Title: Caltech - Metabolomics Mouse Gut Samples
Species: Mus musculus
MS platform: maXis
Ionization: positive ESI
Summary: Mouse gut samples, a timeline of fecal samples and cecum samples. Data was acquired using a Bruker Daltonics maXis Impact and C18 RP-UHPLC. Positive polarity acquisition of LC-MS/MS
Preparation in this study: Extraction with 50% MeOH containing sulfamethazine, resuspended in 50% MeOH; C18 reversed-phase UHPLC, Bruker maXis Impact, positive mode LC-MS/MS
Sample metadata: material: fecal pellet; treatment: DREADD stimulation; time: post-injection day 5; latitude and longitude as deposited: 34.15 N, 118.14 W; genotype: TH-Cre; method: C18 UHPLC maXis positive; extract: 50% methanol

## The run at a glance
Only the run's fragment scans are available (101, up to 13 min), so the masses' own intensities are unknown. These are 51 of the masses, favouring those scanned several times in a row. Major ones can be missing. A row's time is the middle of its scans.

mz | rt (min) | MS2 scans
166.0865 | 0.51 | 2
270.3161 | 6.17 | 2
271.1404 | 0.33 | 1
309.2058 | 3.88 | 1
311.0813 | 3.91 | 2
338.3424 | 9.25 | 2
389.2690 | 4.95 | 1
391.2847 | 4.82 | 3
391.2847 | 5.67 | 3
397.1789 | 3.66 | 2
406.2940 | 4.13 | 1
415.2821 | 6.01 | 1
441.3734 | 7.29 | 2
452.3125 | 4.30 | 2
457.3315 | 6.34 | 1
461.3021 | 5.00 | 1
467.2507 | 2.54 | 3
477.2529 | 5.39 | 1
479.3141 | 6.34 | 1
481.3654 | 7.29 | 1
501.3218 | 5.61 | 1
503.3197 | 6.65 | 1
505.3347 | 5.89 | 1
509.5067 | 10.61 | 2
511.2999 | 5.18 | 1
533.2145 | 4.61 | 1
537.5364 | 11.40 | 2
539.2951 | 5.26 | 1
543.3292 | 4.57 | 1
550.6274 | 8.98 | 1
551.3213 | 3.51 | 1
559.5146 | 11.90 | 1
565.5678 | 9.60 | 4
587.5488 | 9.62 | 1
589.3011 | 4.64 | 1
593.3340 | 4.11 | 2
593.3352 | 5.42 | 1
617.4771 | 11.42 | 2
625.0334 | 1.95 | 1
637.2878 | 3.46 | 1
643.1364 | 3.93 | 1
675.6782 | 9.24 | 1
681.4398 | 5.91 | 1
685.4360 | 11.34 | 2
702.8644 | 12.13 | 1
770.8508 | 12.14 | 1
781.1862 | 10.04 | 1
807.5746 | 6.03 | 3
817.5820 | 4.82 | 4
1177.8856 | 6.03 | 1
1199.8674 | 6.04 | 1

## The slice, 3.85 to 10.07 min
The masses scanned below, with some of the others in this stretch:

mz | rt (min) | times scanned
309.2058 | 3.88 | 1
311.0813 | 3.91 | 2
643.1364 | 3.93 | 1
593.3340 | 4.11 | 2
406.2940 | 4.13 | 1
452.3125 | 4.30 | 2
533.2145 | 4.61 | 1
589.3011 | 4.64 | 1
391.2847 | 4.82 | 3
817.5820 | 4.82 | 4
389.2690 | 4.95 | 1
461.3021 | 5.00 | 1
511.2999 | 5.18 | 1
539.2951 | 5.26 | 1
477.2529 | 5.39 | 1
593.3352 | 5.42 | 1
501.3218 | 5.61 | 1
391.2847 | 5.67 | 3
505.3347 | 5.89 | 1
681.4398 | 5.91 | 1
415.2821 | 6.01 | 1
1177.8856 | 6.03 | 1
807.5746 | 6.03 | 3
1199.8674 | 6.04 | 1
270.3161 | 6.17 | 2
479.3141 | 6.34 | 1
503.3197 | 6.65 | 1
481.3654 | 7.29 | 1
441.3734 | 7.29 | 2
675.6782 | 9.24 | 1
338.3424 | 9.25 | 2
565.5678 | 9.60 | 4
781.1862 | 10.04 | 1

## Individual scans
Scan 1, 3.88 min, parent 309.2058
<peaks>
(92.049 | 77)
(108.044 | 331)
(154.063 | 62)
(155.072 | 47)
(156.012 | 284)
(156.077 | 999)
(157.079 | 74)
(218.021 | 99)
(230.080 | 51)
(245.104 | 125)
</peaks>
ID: Fragments with one fitting formula: 92.049 C6H6N+.

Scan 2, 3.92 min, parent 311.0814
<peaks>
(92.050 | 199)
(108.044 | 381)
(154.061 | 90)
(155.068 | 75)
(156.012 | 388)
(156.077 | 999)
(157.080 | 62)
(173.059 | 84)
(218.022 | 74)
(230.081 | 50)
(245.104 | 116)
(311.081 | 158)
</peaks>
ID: [M+H]+ of C12H14N4O4S, probably Sulfadimethoxine, COc1cc(NS(=O)(=O)c2ccc(N)cc2)nc(OC)n1. Likely class: Benzene and substituted derivatives.
Peak assignments: 311.081 = precursor | 245.104 = C12H13N4O2+ | 218.022 = C6H8N3O4S+ (*S(=O)(=O)Nc1cc(OC)nc(OC)n1) | 156.077 = C6H10N3O2+ (*Nc1cc(OC)nc(OC)n1) | 156.012 = C6H6NO2S+ (*S(=O)(=O)c1ccc(N)cc1) | 154.061 = C6H8N3O2+ (*Nc1cc(OC)nc(OC)n1) | 108.044 = C6H6NO+ | 92.050 = C6H6N+ (*c1ccc(N)cc1)
Candidates for C12H14N4O4S [M+H]+, with the chance of each: Sulfadimethoxine, COc1cc(NS(=O)(=O)c2ccc(N)cc2)nc(OC)n1 0.79 | sulphamoprine, COc1cc(OC)nc(NS(=O)(=O)c2ccc(N)cc2)n1 0.09 | Sulfadoxine, COc1ncnc(NS(=O)(=O)c2ccc(N)cc2)c1OC 0.05 | none of these 0.07

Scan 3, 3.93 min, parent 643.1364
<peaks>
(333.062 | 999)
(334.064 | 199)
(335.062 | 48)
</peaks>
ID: Appears at about the same time as scan 2, and the two masses fit one molecule, C12H14N4O4S, as [M+H]+ there and [2M+Na]+ here. The ion is then C24H28N8NaO8S2+.

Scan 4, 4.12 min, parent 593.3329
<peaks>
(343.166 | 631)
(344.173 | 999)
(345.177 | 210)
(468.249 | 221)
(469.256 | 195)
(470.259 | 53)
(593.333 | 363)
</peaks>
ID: Ion C33H45N4O6+, likely [M+H]+ of C33H44N4O6; structure open. Likely class: Tetrapyrroles and derivatives.
Peak assignments: 593.333 = precursor | 469.256 = C26H35N3O5+• | 468.249 = C26H34N3O5+ | 344.173 = C19H24N2O4+• | 343.166 = C19H23N2O4+
Candidates for C33H44N4O6 [M+H]+, with the chance of each: CCC1=C(C)C(Cc2[nH]c(C=C3N=C(CC4NC(=O)C(C)C4CC)C(C)=C3CCC(=O)O)c(CCC(=O)O)c2C)NC1=O (in silico) 0.16 | none of these 0.84

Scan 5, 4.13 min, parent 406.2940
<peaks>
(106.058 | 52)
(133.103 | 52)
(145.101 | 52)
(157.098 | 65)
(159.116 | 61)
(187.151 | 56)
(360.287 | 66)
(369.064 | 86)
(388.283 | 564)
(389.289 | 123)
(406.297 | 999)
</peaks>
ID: Best ion formula, uncertain: C24H40NO4+. A better scan would help confirm this.

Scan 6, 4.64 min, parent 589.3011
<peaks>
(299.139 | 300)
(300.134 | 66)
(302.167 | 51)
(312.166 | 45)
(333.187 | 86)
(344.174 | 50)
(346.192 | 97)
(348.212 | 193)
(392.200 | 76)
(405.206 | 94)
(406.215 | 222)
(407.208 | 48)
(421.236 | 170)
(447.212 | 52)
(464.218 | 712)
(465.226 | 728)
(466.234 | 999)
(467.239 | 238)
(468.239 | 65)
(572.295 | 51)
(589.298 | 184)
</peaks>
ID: Ion C33H41N4O6+, likely [M+H]+ of C33H40N4O6; structure open. Likely class: Tetrapyrroles and derivatives.
Peak assignments: 589.298 = precursor | 466.234 = C26H32N3O5+ | 465.226 = C28H33O6+ | 464.218 = C26H30N3O5+ | 407.208 = C23H27N4O3+ | 405.206 = C26H29O4+ | 392.200 = C28H26NO+ | 348.212 = C15H30N3O6+ | 346.192 = C22H24N3O+ | 333.187 = C23H25O2+ | 300.134 = C16H18N3O3+ | 299.139 = C17H19N2O3+
Candidates for C33H40N4O6 [M+H]+, with the chance of each: CC=C1C(=CC2=NC(=Cc3[nH]c(CC4NC(=O)C(CC)=C4C)c(C)c3CCC(=O)O)C(CCC(=O)O)=C2C)NC(=O)C1C (in silico) 0.13 | none of these 0.87

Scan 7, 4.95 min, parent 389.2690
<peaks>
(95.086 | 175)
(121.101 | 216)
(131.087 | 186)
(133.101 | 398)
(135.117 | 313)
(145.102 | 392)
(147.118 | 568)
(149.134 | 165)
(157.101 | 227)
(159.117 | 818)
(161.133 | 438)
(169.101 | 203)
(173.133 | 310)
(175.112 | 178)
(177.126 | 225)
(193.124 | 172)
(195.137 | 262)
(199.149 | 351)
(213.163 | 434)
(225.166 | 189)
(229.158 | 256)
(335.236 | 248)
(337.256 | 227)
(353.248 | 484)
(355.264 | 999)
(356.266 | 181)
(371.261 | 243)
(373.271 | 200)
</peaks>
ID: Ion formula C24H37O4+; adduct and structure open. Likely class: Steroids and steroid derivatives.
Peak assignments: 353.248 = C24H33O2+ | 335.236 = C24H31O+ | 229.158 = C16H21O+ | 199.149 = C15H19+ | 175.112 = C12H15O+ | 173.133 = C13H17+ | 169.101 = C13H13+ | 161.133 = C12H17+ | 159.117 = C12H15+ | 157.101 = C12H13+ | 147.118 = C11H15+ | 145.102 = C11H13+ | 135.117 = C10H15+ | 133.101 = C10H13+ | 121.101 = C9H13+ | 95.086 = C7H11+

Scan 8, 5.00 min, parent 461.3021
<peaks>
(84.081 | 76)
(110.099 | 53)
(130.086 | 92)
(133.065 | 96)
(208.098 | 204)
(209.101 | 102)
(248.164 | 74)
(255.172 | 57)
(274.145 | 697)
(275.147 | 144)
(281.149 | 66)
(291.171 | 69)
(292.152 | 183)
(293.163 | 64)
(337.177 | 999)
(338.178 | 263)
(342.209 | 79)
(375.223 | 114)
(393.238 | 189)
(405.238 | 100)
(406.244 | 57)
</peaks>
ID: Ion C26H41N2O5+, likely [M+H]+ of C26H40N2O5; structure open.

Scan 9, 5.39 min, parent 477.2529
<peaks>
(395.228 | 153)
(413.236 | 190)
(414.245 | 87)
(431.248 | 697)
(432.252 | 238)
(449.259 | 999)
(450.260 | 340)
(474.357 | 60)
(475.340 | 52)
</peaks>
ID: Precursor loses CO to 449.259, CH2O2 to 431.248, CH2O2 + H2O to 413.236.

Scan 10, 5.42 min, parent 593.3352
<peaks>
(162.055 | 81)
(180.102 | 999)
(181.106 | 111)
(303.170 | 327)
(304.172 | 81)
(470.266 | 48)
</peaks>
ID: Tentatively Urobilinogen, CCC1=C(C)C(Cc2[nH]c(Cc3[nH]c(CC4NC(=O)C(C)=C4CC)c(C)c3CCC(=O)O)c(CCC(=O)O)c2C)NC1=O (C33H44N4O6, [M+H]+).
Peak assignments: 470.266 = C26H36N3O5+ | 303.170 = C17H23N2O3+ | 180.102 = C10H14NO2+ | 162.055 = C9H8NO2+
Candidates for C33H44N4O6 [M+H]+, with the chance of each: Urobilinogen, CCC1=C(C)C(Cc2[nH]c(Cc3[nH]c(CC4NC(=O)C(C)=C4CC)c(C)c3CCC(=O)O)c(CCC(=O)O)c2C)NC1=O 0.63 | CCC1=C(C)C(Cc2[nH]c(Cc3[nH]c(CC4NC(=O)C(CC)=C4C)c(C)c3CCC(=O)O)c(CCC(=O)O)c2C)NC1=O 0.06 | none of these 0.31

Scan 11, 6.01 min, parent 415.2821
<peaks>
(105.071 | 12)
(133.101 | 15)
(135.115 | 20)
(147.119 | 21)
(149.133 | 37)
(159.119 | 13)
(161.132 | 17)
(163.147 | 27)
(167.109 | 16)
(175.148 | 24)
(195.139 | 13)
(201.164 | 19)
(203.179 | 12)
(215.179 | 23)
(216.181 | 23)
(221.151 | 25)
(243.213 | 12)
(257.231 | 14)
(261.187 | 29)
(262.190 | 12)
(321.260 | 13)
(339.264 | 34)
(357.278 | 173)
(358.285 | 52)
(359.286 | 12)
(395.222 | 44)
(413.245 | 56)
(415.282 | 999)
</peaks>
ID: Ion C24H40NaO4+, likely [M+Na]+ of C24H40O4; structure open. Likely class: Steroids and steroid derivatives. A better scan would help confirm this.
Peak assignments: 415.282 = precursor | 357.278 = C24H37O2+ | 221.151 = C12H22NaO2+ | 215.179 = C16H23+ | 203.179 = C15H23+ | 201.164 = C15H21+ | 195.139 = C12H19O2+ | 175.148 = C13H19+ | 163.147 = C12H19+ | 161.132 = C12H17+ | 149.133 = C11H17+ | 133.101 = C10H13+
Candidates for C24H40O4 [M+Na]+, with the chance of each: Deoxycholic acid, CC(CCC(=O)O)C1CCC2C3CCC4CC(O)CCC4(C)C3CC(O)C12C 0.38 | none of these 0.62

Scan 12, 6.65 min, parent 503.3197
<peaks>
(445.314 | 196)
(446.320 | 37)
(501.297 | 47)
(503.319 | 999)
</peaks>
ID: Best ion formula, uncertain: C24H48NaO9+.
Candidates for C24H48O9 [M+Na]+, with the chance of each: CCCCCCCCCCOCCOCCOCCOCCOCCOCCOCC(=O)O 0.43 | none of these 0.57

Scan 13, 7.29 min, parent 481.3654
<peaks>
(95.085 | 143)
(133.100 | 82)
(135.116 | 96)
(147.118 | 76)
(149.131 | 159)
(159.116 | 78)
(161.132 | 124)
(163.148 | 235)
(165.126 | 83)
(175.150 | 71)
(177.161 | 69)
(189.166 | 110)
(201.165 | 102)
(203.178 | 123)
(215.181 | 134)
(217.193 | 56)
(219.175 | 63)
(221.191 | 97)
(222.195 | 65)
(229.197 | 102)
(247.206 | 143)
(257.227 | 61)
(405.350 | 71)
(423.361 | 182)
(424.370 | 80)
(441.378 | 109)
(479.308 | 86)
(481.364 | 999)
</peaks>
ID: Ion C30H50NaO3+, likely [M+Na]+ of C30H50O3; structure open.
Peak assignments: 481.364 = precursor | 257.227 = C19H29+ | 247.206 = C17H27O+ | 221.191 = C15H25O+ | 219.175 = C15H23O+ | 201.165 = C15H21+ | 163.148 = C12H19+ | 161.132 = C12H17+ | 135.116 = C10H15+ | 95.085 = C7H11+

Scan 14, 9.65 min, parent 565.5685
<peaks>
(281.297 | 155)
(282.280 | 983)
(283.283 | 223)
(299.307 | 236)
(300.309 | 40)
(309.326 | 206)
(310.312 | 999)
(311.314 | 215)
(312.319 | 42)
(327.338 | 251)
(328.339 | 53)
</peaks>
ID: Likely N-[2-(hexadecanoylamino)ethyl]octadecanamide, CCCCCCCCCCCCCCCCCC(=O)NCCNC(=O)CCCCCCCCCCCCCCC or a close isomer (C36H72N2O2, [M+H]+). Likely class: Fatty Acyls.
Peak assignments: 327.338 = C20H43N2O+ | 310.312 = C20H40NO+ | 309.326 = C20H41N2+ | 299.307 = C18H39N2O+ | 282.280 = C18H36NO+

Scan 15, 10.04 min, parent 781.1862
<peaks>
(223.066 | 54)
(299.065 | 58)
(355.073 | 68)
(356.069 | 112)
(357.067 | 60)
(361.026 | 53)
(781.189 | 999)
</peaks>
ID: Reads as siloxane background ion.

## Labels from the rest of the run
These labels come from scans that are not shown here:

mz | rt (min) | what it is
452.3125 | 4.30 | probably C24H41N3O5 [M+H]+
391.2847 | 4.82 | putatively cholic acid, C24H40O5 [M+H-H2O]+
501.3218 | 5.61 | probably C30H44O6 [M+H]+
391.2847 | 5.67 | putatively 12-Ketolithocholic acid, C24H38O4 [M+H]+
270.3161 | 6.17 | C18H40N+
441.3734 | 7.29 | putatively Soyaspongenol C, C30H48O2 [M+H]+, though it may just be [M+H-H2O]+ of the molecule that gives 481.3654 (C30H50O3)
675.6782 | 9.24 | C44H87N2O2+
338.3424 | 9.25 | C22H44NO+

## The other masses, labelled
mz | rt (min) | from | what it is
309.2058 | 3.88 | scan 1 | unknown
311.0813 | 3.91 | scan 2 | likely Sulfadimethoxine, C12H14N4O4S [M+H]+, often an added standard
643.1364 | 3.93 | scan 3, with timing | probably [2M+Na]+ of the molecule that gives 311.0813 (likely Sulfadimethoxine), often an added standard
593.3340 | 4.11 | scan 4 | probably C33H44N4O6 [M+H]+
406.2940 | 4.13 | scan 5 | tentatively C24H40NO4+
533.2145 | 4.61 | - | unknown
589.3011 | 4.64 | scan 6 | probably C33H40N4O6 [M+H]+
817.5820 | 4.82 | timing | probably [2M+H]+ of the molecule that gives 391.2847 (putatively cholic acid)
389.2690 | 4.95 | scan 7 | C24H37O4+
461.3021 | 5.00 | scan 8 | probably C26H40N2O5 [M+H]+
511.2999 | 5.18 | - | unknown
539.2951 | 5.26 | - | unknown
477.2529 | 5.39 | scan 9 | unknown
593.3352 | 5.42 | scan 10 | tentatively Urobilinogen, C33H44N4O6 [M+H]+
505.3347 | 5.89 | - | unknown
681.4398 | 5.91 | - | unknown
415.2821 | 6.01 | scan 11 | probably C24H40O4 [M+Na]+
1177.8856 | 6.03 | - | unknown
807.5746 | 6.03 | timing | probably [2M+Na]+ of the molecule that gives 415.2821 (C24H40O4)
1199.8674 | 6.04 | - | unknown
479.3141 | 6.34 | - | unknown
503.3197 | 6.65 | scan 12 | tentatively C24H48NaO9+
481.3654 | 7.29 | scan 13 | probably C30H50O3 [M+Na]+
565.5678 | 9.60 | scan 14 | likely N-[2-(hexadecanoylamino)ethyl]octadecanamide or an isomer, C36H72N2O2 [M+H]+, usually a lab contaminant
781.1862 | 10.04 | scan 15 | probably a siloxane background ion

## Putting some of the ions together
- At 3.91 min, 2 masses probably come from one molecule, likely Sulfadimethoxine (C12H14N4O4S), often an added standard: 311.0813 [M+H]+ and 643.1364 [2M+Na]+.
- At 4.82 min, 2 masses probably come from one molecule, putatively cholic acid (C24H40O5): 391.2847 [M+H-H2O]+ and 817.5820 [2M+H]+.
- At 6.01 min, 2 masses probably come from one molecule, C24H40O4: 415.2821 [M+Na]+ and 807.5746 [2M+Na]+.